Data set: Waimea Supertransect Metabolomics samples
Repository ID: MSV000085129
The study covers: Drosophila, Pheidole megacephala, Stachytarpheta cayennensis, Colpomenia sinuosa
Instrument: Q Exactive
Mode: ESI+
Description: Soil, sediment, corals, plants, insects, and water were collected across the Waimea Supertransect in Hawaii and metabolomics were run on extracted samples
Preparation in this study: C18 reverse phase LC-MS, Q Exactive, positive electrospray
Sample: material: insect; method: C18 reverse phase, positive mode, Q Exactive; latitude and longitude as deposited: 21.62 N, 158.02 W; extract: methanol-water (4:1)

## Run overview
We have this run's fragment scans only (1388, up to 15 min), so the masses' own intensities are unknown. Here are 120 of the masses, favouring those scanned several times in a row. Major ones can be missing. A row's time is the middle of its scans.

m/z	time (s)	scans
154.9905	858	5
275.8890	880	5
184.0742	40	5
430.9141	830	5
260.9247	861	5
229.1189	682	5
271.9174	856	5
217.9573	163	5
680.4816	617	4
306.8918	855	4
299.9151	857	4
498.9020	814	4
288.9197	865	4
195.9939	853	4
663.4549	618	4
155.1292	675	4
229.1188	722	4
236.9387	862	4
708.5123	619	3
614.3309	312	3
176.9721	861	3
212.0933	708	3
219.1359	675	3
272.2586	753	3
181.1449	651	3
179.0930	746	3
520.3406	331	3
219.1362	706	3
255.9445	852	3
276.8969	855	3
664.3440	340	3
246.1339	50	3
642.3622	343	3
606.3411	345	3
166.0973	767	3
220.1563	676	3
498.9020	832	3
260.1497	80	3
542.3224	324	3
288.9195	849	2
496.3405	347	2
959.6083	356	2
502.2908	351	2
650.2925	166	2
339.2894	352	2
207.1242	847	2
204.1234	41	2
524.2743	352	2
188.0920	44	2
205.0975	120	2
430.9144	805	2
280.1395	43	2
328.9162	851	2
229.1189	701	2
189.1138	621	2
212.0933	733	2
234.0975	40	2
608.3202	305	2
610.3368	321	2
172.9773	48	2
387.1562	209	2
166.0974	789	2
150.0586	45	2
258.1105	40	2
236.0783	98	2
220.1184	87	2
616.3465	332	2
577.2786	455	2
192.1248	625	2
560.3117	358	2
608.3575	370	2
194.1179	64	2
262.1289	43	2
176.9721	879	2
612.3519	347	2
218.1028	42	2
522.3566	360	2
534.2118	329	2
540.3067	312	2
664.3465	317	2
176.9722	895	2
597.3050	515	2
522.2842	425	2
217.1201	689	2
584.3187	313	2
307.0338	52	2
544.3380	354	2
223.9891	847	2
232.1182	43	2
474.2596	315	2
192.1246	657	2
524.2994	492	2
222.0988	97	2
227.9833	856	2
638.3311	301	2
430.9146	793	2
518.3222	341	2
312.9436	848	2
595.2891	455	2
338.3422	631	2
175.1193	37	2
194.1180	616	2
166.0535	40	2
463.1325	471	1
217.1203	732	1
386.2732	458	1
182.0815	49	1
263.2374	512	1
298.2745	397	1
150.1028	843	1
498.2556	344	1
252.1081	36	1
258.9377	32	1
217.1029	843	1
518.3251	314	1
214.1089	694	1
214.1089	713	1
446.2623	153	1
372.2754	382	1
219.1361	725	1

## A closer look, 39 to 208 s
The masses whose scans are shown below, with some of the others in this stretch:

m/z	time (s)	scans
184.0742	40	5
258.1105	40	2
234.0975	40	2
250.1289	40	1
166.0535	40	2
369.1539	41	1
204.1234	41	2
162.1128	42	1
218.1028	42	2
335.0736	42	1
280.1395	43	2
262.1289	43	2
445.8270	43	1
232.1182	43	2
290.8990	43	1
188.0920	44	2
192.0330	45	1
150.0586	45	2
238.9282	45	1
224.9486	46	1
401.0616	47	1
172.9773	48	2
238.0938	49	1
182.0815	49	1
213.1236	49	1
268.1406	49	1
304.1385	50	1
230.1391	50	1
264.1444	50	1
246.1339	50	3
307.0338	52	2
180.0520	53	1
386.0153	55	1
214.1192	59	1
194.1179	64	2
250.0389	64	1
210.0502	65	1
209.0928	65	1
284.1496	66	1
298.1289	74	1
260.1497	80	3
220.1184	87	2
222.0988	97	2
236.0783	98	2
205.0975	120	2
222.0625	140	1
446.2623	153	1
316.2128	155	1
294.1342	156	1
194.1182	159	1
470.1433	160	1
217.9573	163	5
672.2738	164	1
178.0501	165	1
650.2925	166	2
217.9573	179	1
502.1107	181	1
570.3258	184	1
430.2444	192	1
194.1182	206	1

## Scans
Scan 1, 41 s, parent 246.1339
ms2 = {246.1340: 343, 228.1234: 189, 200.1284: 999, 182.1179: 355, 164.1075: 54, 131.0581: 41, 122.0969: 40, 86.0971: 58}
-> C11H20NO5+; most likely C11H19NO5 as [M+H]+. No structure assigned. Class: Carboxylic acids and derivatives.
Annotated peaks:
  246.1340: C11H20NO5+ precursor
  228.1234: C11H18NO4+
  200.1284: C10H18NO3+
  182.1179: C10H16NO2+
  164.1075: C10H14NO+
  122.0969: C8H12N+
  86.0971: C5H12N+

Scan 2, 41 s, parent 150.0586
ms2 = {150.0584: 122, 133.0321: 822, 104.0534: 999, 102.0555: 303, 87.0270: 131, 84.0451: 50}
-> The ion is C5H12NO2S+. Class: Carboxylic acids and derivatives.
Annotated peaks:
  150.0584: C5H12NO2S+ precursor
  133.0321: C5H9O2S+
  104.0534: C4H10NS+
  102.0555: C4H8NO2+
  87.0270: C4H7S+
  84.0451: C4H6NO+

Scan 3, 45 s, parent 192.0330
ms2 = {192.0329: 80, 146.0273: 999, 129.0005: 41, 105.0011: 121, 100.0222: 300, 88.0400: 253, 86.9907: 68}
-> C6H10NO4S+; most likely C6H9NO4S as [M+H]+. No structure assigned. Class: Carboxylic acids and derivatives.
Candidates for C6H9NO4S [M+H]+, with the chance of each:
  2-methyl-1,3-thiazolidine-2,4-dicarboxylic acid, CC1(C(=O)O)NC(C(=O)O)CS1: 50%
  2-(carboxymethyl)-1,3-thiazolidine-4-carboxylic acid, O=C(O)CC1NC(C(=O)O)CS1: 8%
  2-methyl-1,3-thiazolidine-2,5-dicarboxylic acid, CC1(C(=O)O)NCC(C(=O)O)S1: 5%
  thiomorpholine-3,5-dicarboxylic acid, O=C(O)C1CSCC(C(=O)O)N1: 4%
  none of these: 33%
Annotated peaks:
  192.0329: C6H10NO4S+ precursor
  146.0273: C5H8NO2S+
  129.0005: C5H5O2S+
  105.0011: C3H5O2S+
  100.0222: C4H6NS+
  88.0400: C3H6NO2+
  86.9907: C3H3OS+

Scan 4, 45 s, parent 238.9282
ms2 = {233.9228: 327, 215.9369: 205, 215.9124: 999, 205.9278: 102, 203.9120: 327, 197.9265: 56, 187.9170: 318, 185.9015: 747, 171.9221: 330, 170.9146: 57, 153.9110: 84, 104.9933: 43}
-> Reads as inorganic or metal-containing ion.

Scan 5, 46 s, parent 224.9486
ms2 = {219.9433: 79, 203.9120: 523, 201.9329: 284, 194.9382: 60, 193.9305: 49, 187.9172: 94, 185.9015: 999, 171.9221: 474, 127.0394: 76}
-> Reads as inorganic or metal-containing ion.

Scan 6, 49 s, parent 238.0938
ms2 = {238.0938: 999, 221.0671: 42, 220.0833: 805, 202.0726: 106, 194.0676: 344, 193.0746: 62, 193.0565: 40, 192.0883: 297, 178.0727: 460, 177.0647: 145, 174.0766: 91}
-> C9H11N5O3, seen as [M+H]+. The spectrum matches Biopterin, CC(O)C(O)c1cnc2[nH]c(N)nc(=O)c2n1 (MSI level 2). Class: Pteridines and derivatives.
Annotated peaks:
  238.0938: C9H12N5O3+ precursor
  221.0671: C9H9N4O3+
  220.0833: C9H10N5O2+
  202.0726: C9H8N5O+
  194.0676: C7H8N5O2+
  192.0883: C8H10N5O+
  178.0727: C7H8N5O+
  177.0647: C7H7N5O+•

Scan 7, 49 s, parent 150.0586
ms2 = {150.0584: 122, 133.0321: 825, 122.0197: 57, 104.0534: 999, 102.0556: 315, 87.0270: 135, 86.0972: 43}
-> The ion is C5H12NO2S+. Class: Carboxylic acids and derivatives.
Annotated peaks:
  150.0584: C5H12NO2S+ precursor
  133.0321: C5H9O2S+
  104.0534: C4H10NS+
  102.0556: C4H8NO2+
  87.0270: C4H7S+
  86.0972: C5H12N+

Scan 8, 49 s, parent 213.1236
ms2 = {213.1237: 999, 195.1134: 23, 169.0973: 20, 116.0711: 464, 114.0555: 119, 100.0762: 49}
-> C10H17N2O3+; most likely C10H16N2O3 as [M+H]+. No structure assigned. Class: Carboxylic acids and derivatives.
Candidates for C10H16N2O3 [M+H]+, with the chance of each:
  Pro-Pro, O=C(O)C1CCCN1C(=O)C1CCCN1: 10%
  none of these: 90%
Annotated peaks:
  213.1237: C10H17N2O3+ precursor
  195.1134: C10H15N2O2+
  169.0973: C8H13N2O2+
  116.0711: C5H10NO2+
  114.0555: C5H8NO2+
  100.0762: C5H10NO+

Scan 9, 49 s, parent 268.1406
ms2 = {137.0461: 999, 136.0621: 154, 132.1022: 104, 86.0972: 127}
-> C11H18N5O3+; most likely C11H17N5O3 as [M+H]+. No structure assigned. Class: Carboxylic acids and derivatives.
Annotated peaks:
  137.0461: C5H5N4O+
  136.0621: C5H6N5+
  132.1022: C6H14NO2+
  86.0972: C5H12N+

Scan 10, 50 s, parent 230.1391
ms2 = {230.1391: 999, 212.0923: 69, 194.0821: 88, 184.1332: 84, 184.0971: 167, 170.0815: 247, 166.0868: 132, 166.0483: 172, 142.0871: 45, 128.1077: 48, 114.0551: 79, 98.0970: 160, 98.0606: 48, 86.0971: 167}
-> C11H20NO4+; most likely C11H19NO4 as [M+H]+. No structure assigned.
Candidates for C11H19NO4 [M+H]+, with the chance of each:
  O=C(O)CCCC(NC1CCCC1)C(=O)O: 14%
  CC(C)CC(C(=O)O)N1CCCC1C(=O)O: 11%
  none of these: 75%
Annotated peaks:
  230.1391: C11H20NO4+ precursor
  184.1332: C10H18NO2+
  184.0971: C9H14NO3+
  170.0815: C8H12NO3+
  166.0868: C9H12NO2+
  142.0871: C7H12NO2+
  128.1077: C7H14NO+
  114.0551: C5H8NO2+
  98.0970: C6H12N+
  98.0606: C5H8NO+
  86.0971: C5H12N+

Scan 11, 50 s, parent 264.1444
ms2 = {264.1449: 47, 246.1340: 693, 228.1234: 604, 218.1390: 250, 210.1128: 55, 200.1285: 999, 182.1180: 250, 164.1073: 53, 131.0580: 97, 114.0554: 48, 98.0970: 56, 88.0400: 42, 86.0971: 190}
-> Level 3: related to the [M+H]+ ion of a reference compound, CC(C)CC(NC(C=O)C(O)C(O)C(O)CO)C(=O)O, with -CH2O (-30.0106 Da). (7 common, 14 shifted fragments) Likely C11H21NO6, observed as [M+H]+. The link is tentative.
Annotated peaks:
  264.1449: C11H22NO6+ precursor
  246.1340: C11H20NO5+
  228.1234: C11H18NO4+
  218.1390: C10H20NO4+
  210.1128: C11H16NO3+
  200.1285: C10H18NO3+
  182.1180: C10H16NO2+
  164.1073: C10H14NO+
  114.0554: C5H8NO2+
  98.0970: C6H12N+
  88.0400: C3H6NO2+
  86.0971: C5H12N+

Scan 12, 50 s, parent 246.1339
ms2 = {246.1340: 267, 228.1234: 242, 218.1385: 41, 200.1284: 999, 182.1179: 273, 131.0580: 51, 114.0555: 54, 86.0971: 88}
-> Comes out with scan 11, and the two masses fit one molecule, C11H21NO6, as [M+H]+ there and [M+H-H2O]+ here. That would make the ion C11H20NO5+.
Annotated peaks:
  246.1340: C11H20NO5+ precursor
  228.1234: C11H18NO4+
  200.1284: C10H18NO3+
  182.1179: C10H16NO2+
  114.0555: C5H8NO2+
  86.0971: C5H12N+

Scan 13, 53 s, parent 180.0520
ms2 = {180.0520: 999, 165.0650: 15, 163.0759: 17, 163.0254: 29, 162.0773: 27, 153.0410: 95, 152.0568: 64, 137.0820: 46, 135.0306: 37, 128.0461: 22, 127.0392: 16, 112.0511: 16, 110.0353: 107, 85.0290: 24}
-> C6H6N5O2+; most likely C6H5N5O2 as [M+H]+. No structure assigned.
Candidates for C6H5N5O2 [M+H]+, with the chance of each:
  Isoxanthopterin, N=c1nc(O)c2ncc(O)nc2[nH]1: 29%
  Xanthopterin, Nc1nc(O)c2[nH]c(=O)cnc2n1: 18%
  2-amino-6-oxo-1,7-dihydropurine-8-carbaldehyde, Nc1nc2nc(C=O)[nH]c2c(=O)[nH]1: 4%
  none of these: 49%
Annotated peaks:
  180.0520: C6H6N5O2+ precursor
  153.0410: C5H5N4O2+
  152.0568: C5H6N5O+
  135.0306: C5H3N4O+
  127.0392: C4H5N3O2+•
  112.0511: C4H6N3O+
  110.0353: C4H4N3O+

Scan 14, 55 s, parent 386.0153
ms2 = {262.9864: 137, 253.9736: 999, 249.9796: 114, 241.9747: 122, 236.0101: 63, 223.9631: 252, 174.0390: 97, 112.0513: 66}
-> Reads as inorganic or metal-containing ion.

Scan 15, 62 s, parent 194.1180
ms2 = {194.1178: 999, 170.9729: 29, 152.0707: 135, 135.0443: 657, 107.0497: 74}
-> The ion is C11H16NO2+.
Candidates for C11H16NO2 [M]+, with the chance of each:
  (4-carboxyphenyl)methyl-trimethylazanium, C[N+](C)(C)Cc1ccc(C(=O)O)cc1: 15%
  C[N+](C)(C)CC(=O)c1ccc(O)cc1 (in silico): 7%
  none of these: 78%
Annotated peaks:
  194.1178: C11H16NO2+ precursor
  152.0707: C8H10NO2+
  135.0443: C8H7O2+
  107.0497: C7H7O+

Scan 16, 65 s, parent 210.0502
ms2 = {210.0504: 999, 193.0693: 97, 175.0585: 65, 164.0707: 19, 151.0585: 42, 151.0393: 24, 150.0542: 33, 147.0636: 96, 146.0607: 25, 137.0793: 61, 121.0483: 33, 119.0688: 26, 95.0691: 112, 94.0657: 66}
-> No annotation.

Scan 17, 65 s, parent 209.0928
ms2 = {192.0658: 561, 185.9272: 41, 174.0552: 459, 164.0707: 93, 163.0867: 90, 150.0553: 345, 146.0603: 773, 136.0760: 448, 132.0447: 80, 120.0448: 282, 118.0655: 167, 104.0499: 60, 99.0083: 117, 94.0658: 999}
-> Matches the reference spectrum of Kynurenine. Formula C10H12N2O3, ion [M+H]+, structure Nc1ccccc1C(=O)CC(N)C(=O)O.
Annotated peaks:
  192.0658: C10H10NO3+
  174.0552: C10H8NO2+
  164.0707: C9H10NO2+
  163.0867: C9H11N2O+
  150.0553: C8H8NO2+
  146.0603: C9H8NO+
  136.0760: C8H10NO+
  132.0447: C8H6NO+
  120.0448: C7H6NO+
  118.0655: C8H8N+
  104.0499: C7H6N+
  99.0083: C4H3O3+
  94.0658: C6H8N+

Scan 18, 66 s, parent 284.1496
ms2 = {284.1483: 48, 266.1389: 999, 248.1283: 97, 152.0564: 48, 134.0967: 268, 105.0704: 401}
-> Level 3: related to the [M+H]+ ion of a known compound, OCC(O)C(O)C(O)C(CO)NCCc1ccccc1, with -H2 (-2.0157 Da). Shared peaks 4, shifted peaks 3. Ion C14H22NO5+, neutral C14H21NO5. Reads as two fewer hydrogens (one more ring or double bond).
Annotated peaks:
  284.1483: C14H22NO5+ precursor
  266.1389: C14H20NO4+
  248.1283: C14H18NO3+
  134.0967: C9H12N+
  105.0704: C8H9+

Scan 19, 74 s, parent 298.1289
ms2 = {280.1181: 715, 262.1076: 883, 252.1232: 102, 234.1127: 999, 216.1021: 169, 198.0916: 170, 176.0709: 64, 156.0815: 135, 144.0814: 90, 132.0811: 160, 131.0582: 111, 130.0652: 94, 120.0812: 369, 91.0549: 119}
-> C14H20NO6+; most likely C14H19NO6 as [M+H]+. No structure assigned. Class: Carboxylic acids and derivatives.
Candidates for C14H19NO6 [M+H]+, with the chance of each:
  O=C(O)C(Cc1ccccc1)NCC1(O)OCC(O)C1O: 24%
  O=C(O)C(Cc1ccccc1)NCC(=O)C(O)C(O)CO: 19%
  none of these: 57%
Annotated peaks:
  262.1076: C14H16NO4+
  252.1232: C13H18NO4+
  234.1127: C13H16NO3+
  216.1021: C13H14NO2+
  198.0916: C13H12NO+
  176.0709: C10H10NO2+
  156.0815: C11H10N+
  144.0814: C10H10N+
  132.0811: C9H10N+
  130.0652: C9H8N+
  120.0812: C8H10N+
  91.0549: C7H7+

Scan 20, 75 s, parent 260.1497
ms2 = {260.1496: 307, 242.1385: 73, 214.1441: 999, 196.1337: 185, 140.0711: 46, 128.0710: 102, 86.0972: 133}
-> C12H22NO5+; most likely C12H21NO5 as [M+H]+. No structure assigned. Class: Carboxylic acids and derivatives.
Annotated peaks:
  260.1496: C12H22NO5+ precursor
  214.1441: C11H20NO3+
  196.1337: C11H18NO2+
  140.0711: C7H10NO2+
  128.0710: C6H10NO2+
  86.0972: C5H12N+

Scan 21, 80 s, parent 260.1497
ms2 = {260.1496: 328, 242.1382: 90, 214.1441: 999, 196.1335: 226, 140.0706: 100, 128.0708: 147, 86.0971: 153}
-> C12H22NO5+; most likely C12H21NO5 as [M+H]+. No structure assigned. Class: Carboxylic acids and derivatives.
Annotated peaks:
  260.1496: C12H22NO5+ precursor
  214.1441: C11H20NO3+
  196.1335: C11H18NO2+
  140.0706: C7H10NO2+
  128.0708: C6H10NO2+
  86.0971: C5H12N+

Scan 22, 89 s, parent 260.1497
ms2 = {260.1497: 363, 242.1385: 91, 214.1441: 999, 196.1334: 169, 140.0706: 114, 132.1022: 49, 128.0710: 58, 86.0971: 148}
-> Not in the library, but it fragments like a known compound (CC(C)CC(NCCCCCC(=O)O)C(=O)O) offset by +13.9793 = +O -H2. 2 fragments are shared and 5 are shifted. So [M+H]+ of C12H21NO5. Most simply CH2 oxidized to a carbonyl, position undetermined. Treat the relationship as a lead only.
Annotated peaks:
  260.1497: C12H22NO5+ precursor
  214.1441: C11H20NO3+
  196.1334: C11H18NO2+
  140.0706: C7H10NO2+
  132.1022: C6H14NO2+
  128.0710: C6H10NO2+
  86.0971: C5H12N+

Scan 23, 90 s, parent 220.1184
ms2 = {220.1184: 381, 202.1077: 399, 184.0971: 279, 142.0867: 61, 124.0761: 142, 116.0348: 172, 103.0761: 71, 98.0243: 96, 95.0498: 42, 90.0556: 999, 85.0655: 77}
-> C9H17NO5, seen as [M+H]+. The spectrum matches pantothenic acid, CC(C)(CO)C(O)C(=O)NCCC(=O)O (MSI level 2). Class: Organic oxygen compounds > Organooxygen compounds.
Annotated peaks:
  220.1184: C9H18NO5+ precursor
  202.1077: C9H16NO4+
  184.0971: C9H14NO3+
  142.0867: C7H12NO2+
  124.0761: C7H10NO+
  116.0348: C4H6NO3+
  103.0761: C5H11O2+
  98.0243: C4H4NO2+
  95.0498: C6H7O+
  90.0556: C3H8NO2+
  85.0655: C5H9O+

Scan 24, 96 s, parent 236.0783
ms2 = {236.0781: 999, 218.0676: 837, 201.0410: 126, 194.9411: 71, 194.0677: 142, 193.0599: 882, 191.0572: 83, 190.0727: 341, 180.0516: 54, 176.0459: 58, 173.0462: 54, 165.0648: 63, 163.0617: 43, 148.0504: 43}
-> C9H10N5O3+; most likely C9H9N5O3 as [M+H]+. No structure assigned. Class: Pteridines and derivatives.
Candidates for C9H9N5O3 [M+H]+, with the chance of each:
  2-amino-6-(1-hydroxy-2-oxopropyl)-3H-pteridin-4-one, CC(=O)C(O)c1cnc2nc(N)[nH]c(=O)c2n1: 25%
  CC(O)=Cc1nc2c(=O)[nH]c(N)nc2[nH]c1=O: 7%
  none of these: 68%
Annotated peaks:
  236.0781: C9H10N5O3+ precursor
  218.0676: C9H8N5O2+
  201.0410: C9H5N4O2+
  194.0677: C7H8N5O2+
  193.0599: C7H7N5O2+•
  191.0572: C8H7N4O2+
  190.0727: C8H8N5O+
  180.0516: C6H6N5O2+
  176.0459: C8H6N3O2+
  173.0462: C8H5N4O+
  163.0617: C7H7N4O+
  148.0504: C7H6N3O+

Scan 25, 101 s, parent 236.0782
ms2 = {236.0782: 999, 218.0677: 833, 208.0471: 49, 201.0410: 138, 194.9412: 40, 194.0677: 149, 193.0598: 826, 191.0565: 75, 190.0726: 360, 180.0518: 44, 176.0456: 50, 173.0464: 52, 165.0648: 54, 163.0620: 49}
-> C9H10N5O3+; most likely C9H9N5O3 as [M+H]+. No structure assigned. Class: Pteridines and derivatives.
Candidates for C9H9N5O3 [M+H]+, with the chance of each:
  2-amino-6-(1-hydroxy-2-oxopropyl)-3H-pteridin-4-one, CC(=O)C(O)c1cnc2nc(N)[nH]c(=O)c2n1: 25%
  CC(O)=Cc1nc2c(=O)[nH]c(N)nc2[nH]c1=O: 7%
  none of these: 68%
Annotated peaks:
  236.0782: C9H10N5O3+ precursor
  218.0677: C9H8N5O2+
  208.0471: C7H6N5O3+
  201.0410: C9H5N4O2+
  194.0677: C7H8N5O2+
  193.0598: C7H7N5O2+•
  191.0565: C8H7N4O2+
  190.0726: C8H8N5O+
  180.0518: C6H6N5O2+
  176.0456: C8H6N3O2+
  173.0464: C8H5N4O+
  163.0620: C7H7N4O+

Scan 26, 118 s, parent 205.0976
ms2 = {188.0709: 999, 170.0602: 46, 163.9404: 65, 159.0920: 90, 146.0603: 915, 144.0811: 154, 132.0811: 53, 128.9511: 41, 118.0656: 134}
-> [M+H]+, C11H12N2O2, NC(Cc1c[nH]c2ccccc12)C(=O)O, Tryptophan [level 2] Alternative with the same formula: O=C(O)CNCc1c[nH]c2ccccc12.
Annotated peaks:
  188.0709: C11H10NO2+
  170.0602: C11H8NO+
  159.0920: C10H11N2+
  146.0603: C9H8NO+
  144.0811: C10H10N+
  132.0811: C9H10N+
  118.0656: C8H8N+

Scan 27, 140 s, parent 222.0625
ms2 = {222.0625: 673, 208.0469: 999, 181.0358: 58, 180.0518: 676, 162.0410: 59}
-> [M+H]+ of C8H7N5O3; a weak lead is COC(=O)c1cnc2nc(N)[nH]c(=O)c2n1 or something close to it. Class: Pteridines and derivatives.
Candidates for C8H7N5O3 [M+H]+, with the chance of each:
  COC(=O)c1cnc2nc(N)[nH]c(=O)c2n1: 33%
  none of these: 67%
Annotated peaks:
  222.0625: C8H8N5O3+ precursor
  208.0469: C7H6N5O3+
  181.0358: C6H5N4O3+
  180.0518: C6H6N5O2+
  162.0410: C6H4N5O+

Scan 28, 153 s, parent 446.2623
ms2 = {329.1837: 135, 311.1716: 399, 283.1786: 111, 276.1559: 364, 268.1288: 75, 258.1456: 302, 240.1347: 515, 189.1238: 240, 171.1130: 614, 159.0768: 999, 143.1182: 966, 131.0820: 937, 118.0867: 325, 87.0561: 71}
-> Best ion formula, uncertain: C19H36N5O7+.
Annotated peaks:
  329.1837: C14H25N4O5+
  276.1559: C11H22N3O5+
  258.1456: C11H20N3O4+
  240.1347: C11H18N3O3+
  189.1238: C8H17N2O3+
  171.1130: C8H15N2O2+
  159.0768: C6H11N2O3+
  143.1182: C7H15N2O+
  131.0820: C5H11N2O2+
  118.0867: C5H12NO2+
  87.0561: C3H7N2O+

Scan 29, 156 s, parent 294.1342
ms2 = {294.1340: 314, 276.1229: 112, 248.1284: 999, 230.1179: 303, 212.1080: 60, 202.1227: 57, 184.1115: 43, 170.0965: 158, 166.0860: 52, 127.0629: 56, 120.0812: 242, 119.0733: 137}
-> Level 3: related to the [M+H]+ ion of 2-[[(1R)-1-carboxy-2-phenylethyl]amino]pentanedioic acid, O=C(O)CCC(NC(Cc1ccccc1)C(=O)O)C(=O)O, with +CH2 -O (-1.9793 Da). 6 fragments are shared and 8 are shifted. That gives C15H19NO5 ([M+H]+). The scaffold is a hypothesis.
Annotated peaks:
  294.1340: C15H20NO5+ precursor
  248.1284: C14H18NO3+
  230.1179: C14H16NO2+
  212.1080: C14H14NO+
  202.1227: C13H16NO+
  166.0860: C9H12NO2+
  120.0812: C8H10N+
  119.0733: C8H9N+•

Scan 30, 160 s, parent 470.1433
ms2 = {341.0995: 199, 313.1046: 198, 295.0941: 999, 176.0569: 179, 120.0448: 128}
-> C20H20N7O7+; most likely C20H19N7O7 as [M+H]+. No structure assigned. Class: Carboxylic acids and derivatives.
Candidates for C20H19N7O7 [M+H]+, with the chance of each:
  N=c1nc(O)c2nc(CN(C=O)c3ccc(C(=O)NC(CCC(=O)O)C(=O)O)cc3)cnc2[nH]1: 45%
  none of these: 55%
Annotated peaks:
  120.0448: C7H6NO+

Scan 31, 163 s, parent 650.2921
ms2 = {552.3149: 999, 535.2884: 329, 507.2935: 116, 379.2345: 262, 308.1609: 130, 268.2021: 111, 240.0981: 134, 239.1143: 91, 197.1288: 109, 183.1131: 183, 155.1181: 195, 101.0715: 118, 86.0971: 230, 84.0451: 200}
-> Precursor loses H3PO4 to 552.3149. By mass alone: 155.1181 C8H15N2O+, 101.0715 C4H9N2O+, 86.0971 C5H12N+, 84.0451 C4H6NO+. Commonly read as 86.0971 (leucine or isoleucine immonium), 84.0451 (glutamate or glutamine fragment), though other structures fit.

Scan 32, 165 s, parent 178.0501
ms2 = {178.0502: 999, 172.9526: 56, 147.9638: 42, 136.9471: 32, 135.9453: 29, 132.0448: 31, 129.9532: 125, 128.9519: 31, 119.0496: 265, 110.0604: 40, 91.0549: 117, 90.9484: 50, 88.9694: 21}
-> C9H8NO3+; most likely C9H7NO3 as [M+H]+. No structure assigned.
Annotated peaks:
  178.0502: C9H8NO3+ precursor
  132.0448: C8H6NO+
  119.0496: C8H7O+
  91.0549: C7H7+

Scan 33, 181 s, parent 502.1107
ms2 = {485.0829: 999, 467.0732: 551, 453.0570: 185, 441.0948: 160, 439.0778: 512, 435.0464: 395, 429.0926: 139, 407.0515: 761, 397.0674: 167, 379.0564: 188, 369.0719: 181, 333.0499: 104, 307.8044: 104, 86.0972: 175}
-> Formula C18H26NO12P ([M+Na]+), rings plus double bonds: 7. No structure assigned.
Annotated peaks:
  485.0829: C18H23NaO12P+
  441.0948: C17H23NaO10P+
  439.0778: C17H21NaO10P+
  397.0674: C15H19NaO9P+
  379.0564: C15H17NaO8P+
  369.0719: C14H19NaO8P+
  333.0499: C15H11NO8+•
  86.0972: C5H12N+

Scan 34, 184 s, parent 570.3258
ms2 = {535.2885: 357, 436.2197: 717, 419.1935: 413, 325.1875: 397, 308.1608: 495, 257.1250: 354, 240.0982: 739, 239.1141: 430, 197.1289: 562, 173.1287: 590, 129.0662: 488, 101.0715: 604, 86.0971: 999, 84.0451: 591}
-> Best ion formula, uncertain: C25H44N7O8+.
Annotated peaks:
  535.2885: C25H39N6O7+
  436.2197: C20H30N5O6+
  240.0982: C10H14N3O4+
  197.1289: C10H17N2O2+
  173.1287: C8H17N2O2+
  129.0662: C5H9N2O2+
  101.0715: C4H9N2O+
  86.0971: C5H12N+
  84.0451: C4H6NO+

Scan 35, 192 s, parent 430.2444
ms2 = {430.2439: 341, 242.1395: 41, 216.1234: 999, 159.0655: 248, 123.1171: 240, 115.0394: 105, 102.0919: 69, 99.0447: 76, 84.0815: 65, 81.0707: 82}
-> The ion is C21H36NO8+. Class: Carboxylic acids and derivatives.
Annotated peaks:
  430.2439: C21H36NO8+ precursor
  242.1395: C12H20NO4+
  216.1234: C10H18NO4+
  159.0655: C7H11O4+
  123.1171: C9H15+
  115.0394: C5H7O3+
  102.0919: C5H12NO+
  99.0447: C5H7O2+
  84.0815: C5H10N+
  81.0707: C6H9+

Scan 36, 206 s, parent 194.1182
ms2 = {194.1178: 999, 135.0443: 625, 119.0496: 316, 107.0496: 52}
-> The ion is C11H16NO2+.
Annotated peaks:
  194.1178: C11H16NO2+ precursor
  135.0443: C8H7O2+
  119.0496: C8H7O+
  107.0496: C7H7O+

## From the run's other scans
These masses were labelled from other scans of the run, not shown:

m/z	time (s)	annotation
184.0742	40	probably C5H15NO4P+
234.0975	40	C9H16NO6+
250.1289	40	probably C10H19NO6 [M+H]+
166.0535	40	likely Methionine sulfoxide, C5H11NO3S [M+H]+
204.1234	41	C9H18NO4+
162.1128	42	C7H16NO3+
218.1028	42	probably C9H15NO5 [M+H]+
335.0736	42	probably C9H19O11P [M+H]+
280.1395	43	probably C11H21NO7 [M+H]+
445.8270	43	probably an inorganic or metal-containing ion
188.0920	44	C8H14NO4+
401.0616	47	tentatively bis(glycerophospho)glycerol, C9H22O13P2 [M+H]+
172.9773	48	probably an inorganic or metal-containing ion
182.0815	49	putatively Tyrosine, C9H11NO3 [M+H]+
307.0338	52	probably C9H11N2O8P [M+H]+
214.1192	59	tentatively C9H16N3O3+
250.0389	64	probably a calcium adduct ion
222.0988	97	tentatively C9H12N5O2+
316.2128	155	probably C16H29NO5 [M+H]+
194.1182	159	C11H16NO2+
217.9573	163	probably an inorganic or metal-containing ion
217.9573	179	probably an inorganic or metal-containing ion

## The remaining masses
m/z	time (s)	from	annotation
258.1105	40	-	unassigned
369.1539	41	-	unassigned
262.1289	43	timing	probably [M+H-H2O]+ of the molecule that gives 280.1395 (C11H21NO7)
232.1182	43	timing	probably [M+H-H2O]+ of the molecule that gives 250.1289 (C10H19NO6)
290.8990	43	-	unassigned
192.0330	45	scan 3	probably C6H9NO4S [M+H]+
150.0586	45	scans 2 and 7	C5H12NO2S+
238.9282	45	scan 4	probably an inorganic or metal-containing ion
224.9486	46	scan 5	probably an inorganic or metal-containing ion
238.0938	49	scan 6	putatively Biopterin, C9H11N5O3 [M+H]+
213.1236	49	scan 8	probably C10H16N2O3 [M+H]+
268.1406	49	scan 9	probably C11H17N5O3 [M+H]+
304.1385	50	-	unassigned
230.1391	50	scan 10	probably C11H19NO4 [M+H]+
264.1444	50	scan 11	probably C11H21NO6 [M+H]+
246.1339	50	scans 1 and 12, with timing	probably [M+H-H2O]+ of the molecule that gives 264.1444 (C11H21NO6)
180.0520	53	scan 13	probably C6H5N5O2 [M+H]+
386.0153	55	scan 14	probably an inorganic or metal-containing ion
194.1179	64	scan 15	C11H16NO2+
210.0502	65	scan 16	unassigned
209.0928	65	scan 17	putatively Kynurenine, C10H12N2O3 [M+H]+
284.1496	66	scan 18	probably C14H21NO5 [M+H]+
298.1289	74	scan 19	probably C14H19NO6 [M+H]+
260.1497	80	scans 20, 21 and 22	probably C12H21NO5 [M+H]+
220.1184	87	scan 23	putatively pantothenic acid, C9H17NO5 [M+H]+
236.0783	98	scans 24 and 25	probably C9H9N5O3 [M+H]+
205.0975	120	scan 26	putatively Tryptophan or an isomer, C11H12N2O2 [M+H]+
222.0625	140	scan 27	tentatively COC(=O)c1cnc2nc(N)[nH]c(=O)c2n1 or an isomer, C8H7N5O3 [M+H]+
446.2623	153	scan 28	tentatively C19H36N5O7+
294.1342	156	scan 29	probably C15H19NO5 [M+H]+
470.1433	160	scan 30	probably C20H19N7O7 [M+H]+
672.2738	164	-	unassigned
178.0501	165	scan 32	probably C9H7NO3 [M+H]+
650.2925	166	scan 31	unassigned
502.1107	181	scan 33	probably C18H26NO12P [M+Na]+
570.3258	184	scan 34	tentatively C25H44N7O8+
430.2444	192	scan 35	C21H36NO8+
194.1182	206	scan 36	C11H16NO2+

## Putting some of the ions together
- At 40 s, 2 masses probably come from one molecule, C10H19NO6: 250.1289 [M+H]+ and 232.1182 [M+H-H2O]+.
- At 43 s, 2 masses probably come from one molecule, C11H21NO7: 280.1395 [M+H]+ and 262.1289 [M+H-H2O]+.
- At 50 s, 2 masses probably come from one molecule, C11H21NO6: 264.1444 [M+H]+ and 246.1339 [M+H-H2O]+.